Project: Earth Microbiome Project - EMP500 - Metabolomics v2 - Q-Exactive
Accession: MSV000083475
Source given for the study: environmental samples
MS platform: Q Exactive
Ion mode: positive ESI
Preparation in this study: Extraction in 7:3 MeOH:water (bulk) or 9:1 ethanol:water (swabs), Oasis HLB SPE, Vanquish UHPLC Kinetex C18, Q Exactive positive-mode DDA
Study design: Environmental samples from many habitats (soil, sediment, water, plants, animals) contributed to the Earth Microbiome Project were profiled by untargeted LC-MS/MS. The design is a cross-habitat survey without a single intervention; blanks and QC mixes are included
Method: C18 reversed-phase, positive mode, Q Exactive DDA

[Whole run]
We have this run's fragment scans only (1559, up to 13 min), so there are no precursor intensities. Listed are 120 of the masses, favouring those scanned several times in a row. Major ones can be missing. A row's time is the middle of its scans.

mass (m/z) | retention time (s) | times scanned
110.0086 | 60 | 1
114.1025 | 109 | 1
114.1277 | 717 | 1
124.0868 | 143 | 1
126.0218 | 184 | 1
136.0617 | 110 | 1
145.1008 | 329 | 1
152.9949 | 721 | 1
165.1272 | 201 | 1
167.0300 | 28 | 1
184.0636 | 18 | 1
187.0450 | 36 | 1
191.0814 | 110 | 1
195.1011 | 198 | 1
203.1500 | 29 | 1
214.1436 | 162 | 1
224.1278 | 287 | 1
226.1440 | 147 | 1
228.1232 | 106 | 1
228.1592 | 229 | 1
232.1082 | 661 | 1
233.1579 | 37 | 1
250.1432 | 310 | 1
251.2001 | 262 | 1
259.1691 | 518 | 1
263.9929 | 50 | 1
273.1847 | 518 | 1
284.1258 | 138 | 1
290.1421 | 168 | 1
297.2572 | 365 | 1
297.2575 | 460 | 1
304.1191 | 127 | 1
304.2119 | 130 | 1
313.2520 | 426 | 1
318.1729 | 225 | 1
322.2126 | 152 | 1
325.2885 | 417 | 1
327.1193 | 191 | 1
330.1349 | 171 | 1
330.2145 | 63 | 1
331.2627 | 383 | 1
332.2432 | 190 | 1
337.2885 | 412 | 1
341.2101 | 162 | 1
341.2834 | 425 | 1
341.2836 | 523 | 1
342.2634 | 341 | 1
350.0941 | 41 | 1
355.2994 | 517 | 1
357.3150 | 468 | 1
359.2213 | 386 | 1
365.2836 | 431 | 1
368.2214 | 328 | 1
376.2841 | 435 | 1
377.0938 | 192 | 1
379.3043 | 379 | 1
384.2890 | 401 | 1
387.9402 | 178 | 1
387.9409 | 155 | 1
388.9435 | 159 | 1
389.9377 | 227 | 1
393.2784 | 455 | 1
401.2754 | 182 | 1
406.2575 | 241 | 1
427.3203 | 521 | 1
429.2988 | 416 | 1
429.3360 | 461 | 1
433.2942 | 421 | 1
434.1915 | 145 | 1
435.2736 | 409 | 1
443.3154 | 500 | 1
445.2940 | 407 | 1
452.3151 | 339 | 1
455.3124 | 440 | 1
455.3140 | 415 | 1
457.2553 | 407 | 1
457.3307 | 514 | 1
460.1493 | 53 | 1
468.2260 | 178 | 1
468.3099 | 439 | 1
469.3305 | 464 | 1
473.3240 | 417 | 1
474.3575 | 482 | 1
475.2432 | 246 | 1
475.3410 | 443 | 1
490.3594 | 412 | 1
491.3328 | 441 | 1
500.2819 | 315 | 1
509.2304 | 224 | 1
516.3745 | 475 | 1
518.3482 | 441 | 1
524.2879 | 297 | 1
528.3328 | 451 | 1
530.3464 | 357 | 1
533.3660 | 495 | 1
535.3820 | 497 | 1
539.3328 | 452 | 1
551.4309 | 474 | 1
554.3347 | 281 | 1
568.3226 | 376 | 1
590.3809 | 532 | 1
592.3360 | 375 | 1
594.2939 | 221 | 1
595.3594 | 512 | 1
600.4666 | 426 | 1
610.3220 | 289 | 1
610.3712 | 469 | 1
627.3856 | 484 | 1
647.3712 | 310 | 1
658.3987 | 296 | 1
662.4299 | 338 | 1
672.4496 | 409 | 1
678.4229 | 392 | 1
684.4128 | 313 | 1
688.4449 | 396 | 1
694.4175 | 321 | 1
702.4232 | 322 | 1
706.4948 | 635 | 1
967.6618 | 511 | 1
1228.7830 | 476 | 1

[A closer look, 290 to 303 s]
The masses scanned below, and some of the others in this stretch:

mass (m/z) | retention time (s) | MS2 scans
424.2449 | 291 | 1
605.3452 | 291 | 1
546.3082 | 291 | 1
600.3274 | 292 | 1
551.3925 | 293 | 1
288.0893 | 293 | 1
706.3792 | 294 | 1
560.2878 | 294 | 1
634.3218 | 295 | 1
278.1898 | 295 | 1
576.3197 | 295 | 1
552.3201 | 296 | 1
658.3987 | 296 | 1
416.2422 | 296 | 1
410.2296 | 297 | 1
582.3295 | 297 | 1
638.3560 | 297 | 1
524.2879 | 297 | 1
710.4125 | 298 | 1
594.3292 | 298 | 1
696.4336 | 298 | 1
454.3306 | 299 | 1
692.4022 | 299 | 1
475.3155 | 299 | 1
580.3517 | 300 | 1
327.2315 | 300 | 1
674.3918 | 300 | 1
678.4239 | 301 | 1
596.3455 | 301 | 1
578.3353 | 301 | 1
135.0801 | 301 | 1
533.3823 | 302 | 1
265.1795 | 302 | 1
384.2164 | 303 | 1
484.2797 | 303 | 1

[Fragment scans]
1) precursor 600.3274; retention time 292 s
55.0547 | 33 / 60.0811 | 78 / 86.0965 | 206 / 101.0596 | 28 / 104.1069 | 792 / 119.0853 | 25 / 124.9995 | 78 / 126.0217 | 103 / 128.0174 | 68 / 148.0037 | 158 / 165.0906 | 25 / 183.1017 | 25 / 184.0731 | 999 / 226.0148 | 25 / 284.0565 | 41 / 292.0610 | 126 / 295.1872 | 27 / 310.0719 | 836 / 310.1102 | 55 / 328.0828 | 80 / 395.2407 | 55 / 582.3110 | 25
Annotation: Ion formula probably C30H51NO9P+. This scan alone may not settle the call.
Peak assignments: m/z 60.0811 C3H10N+ | m/z 86.0965 C5H12N+ | m/z 104.1069 C5H14NO+ | m/z 124.9995 C2H6O4P+ | m/z 184.0731 C5H15NO4P+ | m/z 292.0610 C17H10NO4+ | m/z 310.0719 C17H12NO5+ | m/z 395.2407 C22H35O6+

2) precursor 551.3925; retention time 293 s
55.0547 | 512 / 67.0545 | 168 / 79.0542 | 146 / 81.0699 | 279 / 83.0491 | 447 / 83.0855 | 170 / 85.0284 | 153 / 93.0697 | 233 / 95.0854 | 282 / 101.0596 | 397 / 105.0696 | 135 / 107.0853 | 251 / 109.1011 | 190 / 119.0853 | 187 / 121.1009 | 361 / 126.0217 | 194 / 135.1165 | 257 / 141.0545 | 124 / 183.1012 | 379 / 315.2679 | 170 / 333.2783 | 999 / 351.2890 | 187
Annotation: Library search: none. Ranked ion formulas (unconfirmed): C32H55O7+ 0.57. Assuming C32H55O7+: peaks explained: 351.2890 C22H39O3+, 333.2783 C22H37O2+, 315.2679 C22H35O+, 183.1012 C10H15O3+, 141.0545 C7H9O3+, 119.0853 C9H11+, 109.1011 C8H13+, 107.0853 C8H11+, 105.0696 C8H9+, 101.0596 C5H9O2+, 95.0854 C7H11+, 93.0697 C7H9+, 85.0284 C4H5O2+, 83.0855 C6H11+, 83.0491 C5H7O+, 81.0699 C6H9+, 79.0542 C6H7+, 67.0545 C5H7+, 55.0547 C4H7+.

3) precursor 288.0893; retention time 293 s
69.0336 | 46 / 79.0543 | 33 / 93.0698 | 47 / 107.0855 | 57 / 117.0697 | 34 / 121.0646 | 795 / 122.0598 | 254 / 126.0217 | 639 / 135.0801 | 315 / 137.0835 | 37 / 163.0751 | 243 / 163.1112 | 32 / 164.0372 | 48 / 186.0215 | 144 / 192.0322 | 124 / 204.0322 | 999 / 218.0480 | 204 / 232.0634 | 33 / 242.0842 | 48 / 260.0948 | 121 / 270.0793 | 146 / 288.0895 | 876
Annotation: Ion formula probably C12H18NO5S+.
Peak assignments: m/z 69.0336 C4H5O+ | m/z 93.0698 C7H9+ | m/z 107.0855 C8H11+ | m/z 121.0646 C8H9O+ | m/z 122.0598 C7H8NO+ | m/z 126.0217 C2H8NO3S+ | m/z 135.0801 C9H11O+ | m/z 163.0751 C10H11O2+ | m/z 164.0372 C5H10NO3S+ | m/z 186.0215 C7H8NO3S+ | m/z 192.0322 C6H10NO4S+ (loss of C6H8O) | m/z 204.0322 C7H10NO4S+ (loss of C5H8O) | m/z 218.0480 C8H12NO4S+ (loss of C4H6O) | m/z 242.0842 C11H16NO3S+ (loss of CH2O2) | m/z 260.0948 C11H18NO4S+ (loss of CO) | m/z 270.0793 C12H16NO4S+ (loss of H2O) | m/z 288.0895 C12H18NO5S+ precursor

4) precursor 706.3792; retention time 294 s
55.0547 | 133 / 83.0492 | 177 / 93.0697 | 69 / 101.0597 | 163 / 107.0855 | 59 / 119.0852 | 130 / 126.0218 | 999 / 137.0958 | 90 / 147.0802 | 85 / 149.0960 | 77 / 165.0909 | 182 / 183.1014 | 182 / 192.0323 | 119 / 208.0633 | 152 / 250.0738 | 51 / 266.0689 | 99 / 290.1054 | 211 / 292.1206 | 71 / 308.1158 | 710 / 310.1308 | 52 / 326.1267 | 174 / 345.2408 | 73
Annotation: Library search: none. No confident formula. By mass alone: 149.0960 C10H13O+, 137.0958 C9H13O+, 119.0852 C9H11+, 107.0855 C8H11+, 101.0597 C5H9O2+, 93.0697 C7H9+, 83.0492 C5H7O+, 55.0547 C4H7+.

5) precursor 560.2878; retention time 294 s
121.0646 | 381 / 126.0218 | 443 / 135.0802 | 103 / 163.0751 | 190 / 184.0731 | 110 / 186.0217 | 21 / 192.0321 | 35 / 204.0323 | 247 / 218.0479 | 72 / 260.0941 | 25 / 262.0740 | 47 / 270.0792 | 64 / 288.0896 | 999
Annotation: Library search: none. Ranked ion formulas (unconfirmed): C27H46NO9S+ 0.79. Assuming C27H46NO9S+: fragments: 288.0896 C12H18NO5S+, 270.0792 C12H16NO4S+, 262.0740 C10H16NO5S+, 218.0479 C8H12NO4S+, 204.0323 C7H10NO4S+, 163.0751 C10H11O2+, 135.0802 C9H11O+, 126.0218 C2H8NO3S+, 121.0646 C8H9O+.

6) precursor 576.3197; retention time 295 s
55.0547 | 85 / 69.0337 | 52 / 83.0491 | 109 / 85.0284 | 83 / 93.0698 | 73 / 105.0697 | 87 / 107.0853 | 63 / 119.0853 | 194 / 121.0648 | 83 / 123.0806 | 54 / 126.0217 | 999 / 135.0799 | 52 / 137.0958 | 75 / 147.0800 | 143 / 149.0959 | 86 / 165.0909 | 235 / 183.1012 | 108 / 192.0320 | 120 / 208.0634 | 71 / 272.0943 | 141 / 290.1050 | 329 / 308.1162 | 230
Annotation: Ion formula probably C28H50NO9S+.
Peak assignments: m/z 55.0547 C4H7+ | m/z 69.0337 C4H5O+ | m/z 83.0491 C5H7O+ | m/z 85.0284 C4H5O2+ | m/z 93.0698 C7H9+ | m/z 105.0697 C8H9+ | m/z 107.0853 C8H11+ | m/z 119.0853 C9H11+ | m/z 121.0648 C8H9O+ | m/z 123.0806 C8H11O+ | m/z 126.0217 C2H8NO3S+ | m/z 135.0799 C9H11O+ | m/z 137.0958 C9H13O+ | m/z 147.0800 C10H11O+ | m/z 149.0959 C10H13O+ | m/z 165.0909 C10H13O2+ | m/z 183.1012 C10H15O3+ | m/z 192.0320 C6H10NO4S+ | m/z 208.0634 C7H14NO4S+ | m/z 272.0943 C12H18NO4S+ | m/z 290.1050 C12H20NO5S+ | m/z 308.1162 C12H22NO6S+

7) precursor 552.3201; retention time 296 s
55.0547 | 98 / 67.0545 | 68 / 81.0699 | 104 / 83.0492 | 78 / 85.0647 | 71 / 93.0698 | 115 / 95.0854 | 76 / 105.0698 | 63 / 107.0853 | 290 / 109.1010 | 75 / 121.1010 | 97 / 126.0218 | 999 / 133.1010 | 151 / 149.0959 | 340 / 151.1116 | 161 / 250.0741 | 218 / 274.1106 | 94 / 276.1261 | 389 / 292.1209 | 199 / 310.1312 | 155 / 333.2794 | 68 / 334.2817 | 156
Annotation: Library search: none. Ranked ion formulas (unconfirmed): C26H50NO9S+ 0.15. By mass alone: 151.1116 C10H15O+, 149.0959 C10H13O+, 109.1010 C8H13+, 107.0853 C8H11+, 105.0698 C8H9+, 95.0854 C7H11+, 93.0698 C7H9+, 85.0647 C5H9O+, 83.0492 C5H7O+, 81.0699 C6H9+, 67.0545 C5H7+, 55.0547 C4H7+.

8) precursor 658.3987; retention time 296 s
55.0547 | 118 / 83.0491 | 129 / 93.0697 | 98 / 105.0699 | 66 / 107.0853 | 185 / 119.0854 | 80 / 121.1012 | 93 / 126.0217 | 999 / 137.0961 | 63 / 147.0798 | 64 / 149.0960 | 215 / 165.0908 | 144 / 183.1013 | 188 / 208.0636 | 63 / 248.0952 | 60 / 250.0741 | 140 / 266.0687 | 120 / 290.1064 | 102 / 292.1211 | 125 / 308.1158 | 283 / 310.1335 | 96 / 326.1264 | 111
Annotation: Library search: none. No confident formula. By mass alone: 149.0960 C10H13O+, 137.0961 C9H13O+, 119.0854 C9H11+, 107.0853 C8H11+, 105.0699 C8H9+, 93.0697 C7H9+, 83.0491 C5H7O+, 55.0547 C4H7+.

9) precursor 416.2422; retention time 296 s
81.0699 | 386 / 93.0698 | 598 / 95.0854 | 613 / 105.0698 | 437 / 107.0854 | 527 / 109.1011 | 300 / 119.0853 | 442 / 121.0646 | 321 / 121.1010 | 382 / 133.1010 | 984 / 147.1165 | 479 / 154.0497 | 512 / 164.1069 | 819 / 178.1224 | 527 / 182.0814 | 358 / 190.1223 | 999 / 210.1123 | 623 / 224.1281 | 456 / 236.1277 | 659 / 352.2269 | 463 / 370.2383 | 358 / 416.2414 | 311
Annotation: C24H34NO5+; most likely C24H33NO5 as [M+H]+. No structure assigned.
Peak assignments: m/z 81.0699 C6H9+ | m/z 93.0698 C7H9+ | m/z 95.0854 C7H11+ | m/z 105.0698 C8H9+ | m/z 107.0854 C8H11+ | m/z 109.1011 C8H13+ | m/z 119.0853 C9H11+ | m/z 121.0646 C8H9O+ | m/z 147.1165 C11H15+ | m/z 154.0497 C7H8NO3+ | m/z 164.1069 C10H14NO+ | m/z 178.1224 C11H16NO+ | m/z 182.0814 C9H12NO3+ | m/z 190.1223 C12H16NO+ | m/z 210.1123 C11H16NO3+ | m/z 224.1281 C12H18NO3+ | m/z 236.1277 C13H18NO3+ | m/z 352.2269 C23H30NO2+ (loss of CH2O2 + H2O) | m/z 370.2383 C23H32NO3+ (loss of CH2O2) | m/z 416.2414 C24H34NO5+ precursor

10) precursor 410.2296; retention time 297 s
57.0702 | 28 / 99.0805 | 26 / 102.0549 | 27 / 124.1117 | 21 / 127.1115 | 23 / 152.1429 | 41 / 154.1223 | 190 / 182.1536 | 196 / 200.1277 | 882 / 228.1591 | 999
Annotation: Ion formula probably C23H33NNaO4+. This ion alone may not settle the call.
Peak assignments: m/z 152.1429 C10H18N+ | m/z 154.1223 C9H16NO+ | m/z 182.1536 C11H20NO+ | m/z 200.1277 C10H18NO3+ | m/z 228.1591 C12H22NO3+

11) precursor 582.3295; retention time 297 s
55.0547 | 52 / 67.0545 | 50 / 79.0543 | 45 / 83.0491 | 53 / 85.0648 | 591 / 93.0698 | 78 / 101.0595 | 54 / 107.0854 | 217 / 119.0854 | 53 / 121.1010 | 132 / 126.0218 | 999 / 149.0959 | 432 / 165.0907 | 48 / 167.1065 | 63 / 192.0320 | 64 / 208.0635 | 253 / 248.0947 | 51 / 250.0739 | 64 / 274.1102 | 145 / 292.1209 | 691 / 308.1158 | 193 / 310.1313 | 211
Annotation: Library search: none. Ranked ion formulas (unconfirmed): C27H52NO10S+ 0.79. Assuming C27H52NO10S+: peaks explained: 310.1313 C12H24NO6S+, 308.1158 C12H22NO6S+, 292.1209 C12H22NO5S+, 274.1102 C12H20NO4S+, 250.0739 C9H16NO5S+, 248.0947 C10H18NO4S+, 208.0635 C7H14NO4S+, 192.0320 C6H10NO4S+, 167.1065 C10H15O2+, 165.0907 C10H13O2+, 149.0959 C10H13O+, 126.0218 C2H8NO3S+, 119.0854 C9H11+, 107.0854 C8H11+, 101.0595 C5H9O2+, 93.0698 C7H9+, 85.0648 C5H9O+, 83.0491 C5H7O+, 79.0543 C6H7+, 67.0545 C5H7+, 55.0547 C4H7+.

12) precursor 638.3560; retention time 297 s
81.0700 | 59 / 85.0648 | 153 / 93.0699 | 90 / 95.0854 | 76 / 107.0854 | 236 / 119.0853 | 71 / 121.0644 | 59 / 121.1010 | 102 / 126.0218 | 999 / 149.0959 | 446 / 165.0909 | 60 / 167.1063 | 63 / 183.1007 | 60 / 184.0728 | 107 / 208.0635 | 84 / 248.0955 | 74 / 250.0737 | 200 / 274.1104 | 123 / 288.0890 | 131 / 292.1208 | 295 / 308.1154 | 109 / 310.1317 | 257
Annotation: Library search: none. No confident formula. By mass alone: 149.0959 C10H13O+, 121.0644 C8H9O+, 119.0853 C9H11+, 107.0854 C8H11+, 95.0854 C7H11+, 93.0699 C7H9+, 85.0648 C5H9O+, 81.0700 C6H9+.

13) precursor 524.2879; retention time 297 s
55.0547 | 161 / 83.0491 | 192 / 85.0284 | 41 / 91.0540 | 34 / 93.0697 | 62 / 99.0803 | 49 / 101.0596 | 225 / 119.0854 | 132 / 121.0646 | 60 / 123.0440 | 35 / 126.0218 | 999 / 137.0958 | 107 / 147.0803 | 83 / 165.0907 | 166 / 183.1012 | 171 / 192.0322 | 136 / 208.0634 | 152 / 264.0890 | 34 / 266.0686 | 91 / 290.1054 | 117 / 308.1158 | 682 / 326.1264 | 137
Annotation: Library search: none. Ranked ion formulas (unconfirmed): C24H46NO9S+ 0.29. By mass alone: 137.0958 C9H13O+, 121.0646 C8H9O+, 119.0854 C9H11+, 101.0596 C5H9O2+, 93.0697 C7H9+, 83.0491 C5H7O+, 55.0547 C4H7+.

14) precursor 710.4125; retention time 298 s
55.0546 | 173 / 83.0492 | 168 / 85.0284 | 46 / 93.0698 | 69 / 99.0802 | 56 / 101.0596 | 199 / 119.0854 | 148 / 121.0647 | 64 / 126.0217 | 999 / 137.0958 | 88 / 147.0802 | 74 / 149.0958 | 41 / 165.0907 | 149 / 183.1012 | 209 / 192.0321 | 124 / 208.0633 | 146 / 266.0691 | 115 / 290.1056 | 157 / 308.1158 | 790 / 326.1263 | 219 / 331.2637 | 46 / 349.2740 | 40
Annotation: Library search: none. Ranked ion formulas (unconfirmed): C34H64NO12S+ 0.46. By mass alone: 137.0958 C9H13O+, 121.0647 C8H9O+, 119.0854 C9H11+, 101.0596 C5H9O2+, 99.0802 C6H11O+, 93.0698 C7H9+, 83.0492 C5H7O+, 55.0546 C4H7+.

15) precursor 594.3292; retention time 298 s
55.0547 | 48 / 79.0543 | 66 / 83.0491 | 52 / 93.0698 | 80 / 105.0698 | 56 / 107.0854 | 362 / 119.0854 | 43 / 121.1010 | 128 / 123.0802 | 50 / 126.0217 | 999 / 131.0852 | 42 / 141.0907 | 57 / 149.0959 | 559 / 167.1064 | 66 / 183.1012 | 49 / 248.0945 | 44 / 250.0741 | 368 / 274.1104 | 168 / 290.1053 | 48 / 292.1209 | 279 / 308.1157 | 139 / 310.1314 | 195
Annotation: Ion formula probably C28H52NO10S+.
Peak assignments: m/z 55.0547 C4H7+ | m/z 79.0543 C6H7+ | m/z 83.0491 C5H7O+ | m/z 93.0698 C7H9+ | m/z 105.0698 C8H9+ | m/z 107.0854 C8H11+ | m/z 119.0854 C9H11+ | m/z 123.0802 C8H11O+ | m/z 126.0217 C2H8NO3S+ | m/z 131.0852 C10H11+ | m/z 141.0907 C8H13O2+ | m/z 149.0959 C10H13O+ | m/z 167.1064 C10H15O2+ | m/z 183.1012 C10H15O3+ | m/z 248.0945 C10H18NO4S+ | m/z 250.0741 C9H16NO5S+ | m/z 274.1104 C12H20NO4S+ | m/z 290.1053 C12H20NO5S+ | m/z 292.1209 C12H22NO5S+ | m/z 308.1157 C12H22NO6S+ | m/z 310.1314 C12H24NO6S+

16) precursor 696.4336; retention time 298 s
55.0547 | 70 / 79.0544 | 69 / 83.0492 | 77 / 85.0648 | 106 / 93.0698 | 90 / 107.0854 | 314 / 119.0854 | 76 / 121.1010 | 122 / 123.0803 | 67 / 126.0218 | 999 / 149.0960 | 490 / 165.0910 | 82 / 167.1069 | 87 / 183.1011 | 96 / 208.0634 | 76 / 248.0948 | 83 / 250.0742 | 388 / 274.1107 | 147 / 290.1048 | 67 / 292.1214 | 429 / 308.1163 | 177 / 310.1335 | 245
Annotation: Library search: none. No confident formula. By mass alone: 167.1069 C10H15O2+, 149.0960 C10H13O+, 123.0803 C8H11O+, 119.0854 C9H11+, 107.0854 C8H11+, 93.0698 C7H9+, 85.0648 C5H9O+, 83.0492 C5H7O+, 79.0544 C6H7+, 55.0547 C4H7+.

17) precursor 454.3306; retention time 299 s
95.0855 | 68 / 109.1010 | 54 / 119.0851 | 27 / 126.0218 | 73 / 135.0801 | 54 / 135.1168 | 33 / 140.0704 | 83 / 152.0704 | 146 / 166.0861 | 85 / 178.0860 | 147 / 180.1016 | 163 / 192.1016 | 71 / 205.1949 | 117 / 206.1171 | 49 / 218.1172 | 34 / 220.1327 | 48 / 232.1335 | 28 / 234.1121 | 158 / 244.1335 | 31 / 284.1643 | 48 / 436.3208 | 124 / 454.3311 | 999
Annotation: The ion is C29H44NO3+.
Peak assignments: m/z 95.0855 C7H11+ | m/z 109.1010 C8H13+ | m/z 119.0851 C9H11+ | m/z 135.0801 C9H11O+ | m/z 140.0704 C7H10NO2+ | m/z 152.0704 C8H10NO2+ | m/z 166.0861 C9H12NO2+ | m/z 178.0860 C10H12NO2+ | m/z 180.1016 C10H14NO2+ | m/z 192.1016 C11H14NO2+ | m/z 205.1949 C15H25+ | m/z 206.1171 C12H16NO2+ | m/z 218.1172 C13H16NO2+ | m/z 220.1327 C13H18NO2+ | m/z 232.1335 C14H18NO2+ | m/z 234.1121 C13H16NO3+ | m/z 244.1335 C15H18NO2+ | m/z 284.1643 C18H22NO2+ | m/z 436.3208 C29H42NO2+ (loss of H2O) | m/z 454.3311 C29H44NO3+ precursor

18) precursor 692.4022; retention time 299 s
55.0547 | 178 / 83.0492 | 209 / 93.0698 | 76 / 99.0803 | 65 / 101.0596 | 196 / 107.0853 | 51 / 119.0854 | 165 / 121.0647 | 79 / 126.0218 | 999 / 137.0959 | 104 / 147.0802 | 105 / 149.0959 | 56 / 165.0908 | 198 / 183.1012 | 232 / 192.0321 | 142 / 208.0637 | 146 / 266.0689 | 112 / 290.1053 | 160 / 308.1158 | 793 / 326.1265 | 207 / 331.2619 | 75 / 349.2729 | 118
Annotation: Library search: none. No confident formula. By mass alone: 149.0959 C10H13O+, 137.0959 C9H13O+, 121.0647 C8H9O+, 119.0854 C9H11+, 107.0853 C8H11+, 101.0596 C5H9O2+, 99.0803 C6H11O+, 93.0698 C7H9+, 83.0492 C5H7O+, 55.0547 C4H7+.

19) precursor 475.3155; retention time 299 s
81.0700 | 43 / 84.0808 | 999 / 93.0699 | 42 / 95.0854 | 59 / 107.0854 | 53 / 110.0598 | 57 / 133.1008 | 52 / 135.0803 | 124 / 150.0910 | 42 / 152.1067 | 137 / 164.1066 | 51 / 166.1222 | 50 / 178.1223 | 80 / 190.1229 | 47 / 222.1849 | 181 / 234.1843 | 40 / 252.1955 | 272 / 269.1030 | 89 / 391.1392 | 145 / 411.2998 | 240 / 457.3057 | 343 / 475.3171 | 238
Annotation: The ion is C27H43N2O5+.
Peak assignments: m/z 81.0700 C6H9+ | m/z 84.0808 C5H10N+ | m/z 93.0699 C7H9+ | m/z 95.0854 C7H11+ | m/z 107.0854 C8H11+ | m/z 110.0598 C6H8NO+ | m/z 135.0803 C9H11O+ | m/z 150.0910 C9H12NO+ | m/z 152.1067 C9H14NO+ | m/z 164.1066 C10H14NO+ | m/z 166.1222 C10H16NO+ | m/z 178.1223 C11H16NO+ | m/z 190.1229 C12H16NO+ | m/z 222.1849 C14H24NO+ | m/z 234.1843 C15H24NO+ | m/z 252.1955 C15H26NO2+ | m/z 411.2998 C26H39N2O2+ (loss of CH2O2 + H2O) | m/z 457.3057 C27H41N2O4+ (loss of H2O) | m/z 475.3171 C27H43N2O5+ precursor

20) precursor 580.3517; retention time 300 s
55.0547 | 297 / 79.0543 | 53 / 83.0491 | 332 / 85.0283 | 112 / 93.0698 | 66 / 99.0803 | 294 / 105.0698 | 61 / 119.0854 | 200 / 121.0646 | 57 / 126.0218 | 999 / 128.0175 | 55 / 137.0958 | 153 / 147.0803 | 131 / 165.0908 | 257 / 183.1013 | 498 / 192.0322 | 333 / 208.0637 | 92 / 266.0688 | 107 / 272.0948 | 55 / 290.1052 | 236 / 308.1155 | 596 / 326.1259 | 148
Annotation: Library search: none. Ranked ion formulas (unconfirmed): C28H54NO9S+ 0.38. By mass alone: 137.0958 C9H13O+, 121.0646 C8H9O+, 119.0854 C9H11+, 105.0698 C8H9+, 99.0803 C6H11O+, 93.0698 C7H9+, 85.0283 C4H5O2+, 83.0491 C5H7O+, 79.0543 C6H7+, 55.0547 C4H7+.

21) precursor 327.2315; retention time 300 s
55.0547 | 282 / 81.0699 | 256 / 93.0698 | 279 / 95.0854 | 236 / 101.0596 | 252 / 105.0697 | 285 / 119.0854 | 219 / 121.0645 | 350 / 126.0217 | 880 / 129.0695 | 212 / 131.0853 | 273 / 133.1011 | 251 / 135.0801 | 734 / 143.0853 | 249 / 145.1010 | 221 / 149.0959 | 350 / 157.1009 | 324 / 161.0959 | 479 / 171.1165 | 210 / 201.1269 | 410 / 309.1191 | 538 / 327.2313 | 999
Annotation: The ion is C22H31O2+.
Peak assignments: m/z 55.0547 C4H7+ | m/z 81.0699 C6H9+ | m/z 93.0698 C7H9+ | m/z 95.0854 C7H11+ | m/z 101.0596 C5H9O2+ | m/z 105.0697 C8H9+ | m/z 119.0854 C9H11+ | m/z 121.0645 C8H9O+ | m/z 129.0695 C10H9+ | m/z 131.0853 C10H11+ | m/z 135.0801 C9H11O+ | m/z 143.0853 C11H11+ | m/z 145.1010 C11H13+ | m/z 149.0959 C10H13O+ | m/z 157.1009 C12H13+ | m/z 161.0959 C11H13O+ | m/z 171.1165 C13H15+ | m/z 201.1269 C14H17O+ | m/z 327.2313 C22H31O2+ precursor

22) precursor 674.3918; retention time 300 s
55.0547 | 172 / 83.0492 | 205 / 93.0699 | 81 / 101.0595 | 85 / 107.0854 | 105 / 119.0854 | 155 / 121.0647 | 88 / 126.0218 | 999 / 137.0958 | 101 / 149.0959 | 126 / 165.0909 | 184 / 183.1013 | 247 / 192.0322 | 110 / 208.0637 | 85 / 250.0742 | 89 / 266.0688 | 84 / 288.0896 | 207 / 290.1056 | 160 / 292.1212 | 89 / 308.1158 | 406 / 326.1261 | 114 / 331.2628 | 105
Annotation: Ion formula probably C28H61NNaO15+. This ion alone may not settle the call.
Peak assignments: m/z 55.0547 C4H7+ | m/z 83.0492 C5H7O+ | m/z 93.0699 C7H9+ | m/z 101.0595 C5H9O2+ | m/z 107.0854 C8H11+ | m/z 119.0854 C9H11+ | m/z 121.0647 C8H9O+ | m/z 137.0958 C9H13O+ | m/z 149.0959 C10H13O+ | m/z 165.0909 C10H13O2+ | m/z 183.1013 C10H15O3+ | m/z 331.2628 C22H35O2+

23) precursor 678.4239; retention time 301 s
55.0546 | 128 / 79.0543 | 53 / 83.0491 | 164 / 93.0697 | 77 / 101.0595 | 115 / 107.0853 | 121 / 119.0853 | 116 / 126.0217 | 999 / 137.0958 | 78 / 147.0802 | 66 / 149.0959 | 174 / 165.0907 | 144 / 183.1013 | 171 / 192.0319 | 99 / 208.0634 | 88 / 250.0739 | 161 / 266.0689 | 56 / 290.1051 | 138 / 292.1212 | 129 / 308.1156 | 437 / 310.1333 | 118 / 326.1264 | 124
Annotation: Ion formula probably C34H64NO10S+.
Peak assignments: m/z 55.0546 C4H7+ | m/z 79.0543 C6H7+ | m/z 83.0491 C5H7O+ | m/z 93.0697 C7H9+ | m/z 101.0595 C5H9O2+ | m/z 107.0853 C8H11+ | m/z 119.0853 C9H11+ | m/z 126.0217 C2H8NO3S+ | m/z 137.0958 C9H13O+ | m/z 147.0802 C10H11O+ | m/z 149.0959 C10H13O+ | m/z 165.0907 C10H13O2+ | m/z 183.1013 C10H15O3+ | m/z 192.0319 C6H10NO4S+ | m/z 208.0634 C7H14NO4S+ | m/z 250.0739 C9H16NO5S+ | m/z 266.0689 C9H16NO6S+ | m/z 290.1051 C12H20NO5S+ | m/z 292.1212 C12H22NO5S+ | m/z 308.1156 C12H22NO6S+ | m/z 326.1264 C12H24NO7S+

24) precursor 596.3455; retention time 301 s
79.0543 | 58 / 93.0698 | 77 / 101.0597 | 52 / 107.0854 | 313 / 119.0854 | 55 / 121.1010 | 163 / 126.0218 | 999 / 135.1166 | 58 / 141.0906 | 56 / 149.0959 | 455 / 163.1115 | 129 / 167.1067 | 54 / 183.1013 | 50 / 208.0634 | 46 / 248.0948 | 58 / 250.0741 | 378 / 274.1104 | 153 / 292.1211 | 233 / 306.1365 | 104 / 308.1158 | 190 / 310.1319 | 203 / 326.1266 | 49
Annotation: Ion formula probably C28H54NO10S+.
Peak assignments: m/z 79.0543 C6H7+ | m/z 93.0698 C7H9+ | m/z 101.0597 C5H9O2+ | m/z 107.0854 C8H11+ | m/z 119.0854 C9H11+ | m/z 126.0218 C2H8NO3S+ | m/z 141.0906 C8H13O2+ | m/z 149.0959 C10H13O+ | m/z 163.1115 C11H15O+ | m/z 167.1067 C10H15O2+ | m/z 183.1013 C10H15O3+ | m/z 208.0634 C7H14NO4S+ | m/z 248.0948 C10H18NO4S+ | m/z 250.0741 C9H16NO5S+ | m/z 274.1104 C12H20NO4S+ | m/z 292.1211 C12H22NO5S+ | m/z 306.1365 C13H24NO5S+ | m/z 308.1158 C12H22NO6S+ | m/z 310.1319 C12H24NO6S+ | m/z 326.1266 C12H24NO7S+

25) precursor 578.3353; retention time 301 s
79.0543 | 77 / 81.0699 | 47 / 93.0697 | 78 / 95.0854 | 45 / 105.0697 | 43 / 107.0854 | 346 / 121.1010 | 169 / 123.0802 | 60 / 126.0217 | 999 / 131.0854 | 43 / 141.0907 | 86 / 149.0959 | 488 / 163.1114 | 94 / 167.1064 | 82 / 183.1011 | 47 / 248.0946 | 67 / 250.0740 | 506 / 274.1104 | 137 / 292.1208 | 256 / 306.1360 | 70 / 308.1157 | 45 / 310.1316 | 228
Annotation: The ion is C28H52NO9S+.
Peak assignments: m/z 79.0543 C6H7+ | m/z 81.0699 C6H9+ | m/z 93.0697 C7H9+ | m/z 95.0854 C7H11+ | m/z 105.0697 C8H9+ | m/z 107.0854 C8H11+ | m/z 123.0802 C8H11O+ | m/z 126.0217 C2H8NO3S+ | m/z 131.0854 C10H11+ | m/z 141.0907 C8H13O2+ | m/z 149.0959 C10H13O+ | m/z 163.1114 C11H15O+ | m/z 167.1064 C10H15O2+ | m/z 183.1011 C10H15O3+ | m/z 248.0946 C10H18NO4S+ | m/z 250.0740 C9H16NO5S+ | m/z 274.1104 C12H20NO4S+ | m/z 292.1208 C12H22NO5S+ | m/z 306.1360 C13H24NO5S+ | m/z 308.1157 C12H22NO6S+ | m/z 310.1316 C12H24NO6S+

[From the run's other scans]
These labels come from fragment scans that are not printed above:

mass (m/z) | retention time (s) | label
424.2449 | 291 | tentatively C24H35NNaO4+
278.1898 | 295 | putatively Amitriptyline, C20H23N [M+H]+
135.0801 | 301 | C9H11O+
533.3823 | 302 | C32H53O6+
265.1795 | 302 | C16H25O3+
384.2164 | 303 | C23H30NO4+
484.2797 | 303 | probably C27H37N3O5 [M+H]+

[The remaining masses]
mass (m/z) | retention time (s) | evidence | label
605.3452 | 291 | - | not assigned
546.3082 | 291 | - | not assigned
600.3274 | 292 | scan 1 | tentatively C30H51NO9P+
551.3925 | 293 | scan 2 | not assigned
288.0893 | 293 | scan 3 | tentatively C12H18NO5S+
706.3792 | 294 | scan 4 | not assigned
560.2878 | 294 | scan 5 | not assigned
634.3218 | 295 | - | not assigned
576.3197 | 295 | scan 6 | tentatively C28H50NO9S+
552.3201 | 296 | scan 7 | not assigned
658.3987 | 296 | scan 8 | not assigned
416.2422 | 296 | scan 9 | probably C24H33NO5 [M+H]+
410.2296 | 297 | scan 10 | tentatively C23H33NNaO4+
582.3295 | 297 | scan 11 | not assigned
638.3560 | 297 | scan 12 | not assigned
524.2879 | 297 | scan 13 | not assigned
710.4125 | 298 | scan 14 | not assigned
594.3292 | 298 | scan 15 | tentatively C28H52NO10S+
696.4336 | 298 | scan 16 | not assigned
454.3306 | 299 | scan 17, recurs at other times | C29H44NO3+ (perhaps background, or a peak's tail)
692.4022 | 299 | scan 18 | not assigned
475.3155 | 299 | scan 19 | C27H43N2O5+
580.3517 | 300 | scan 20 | not assigned
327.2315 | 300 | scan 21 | C22H31O2+
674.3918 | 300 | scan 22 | tentatively C28H61NNaO15+
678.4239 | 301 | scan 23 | tentatively C34H64NO10S+
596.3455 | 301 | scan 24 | tentatively C28H54NO10S+
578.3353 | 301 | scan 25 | C28H52NO9S+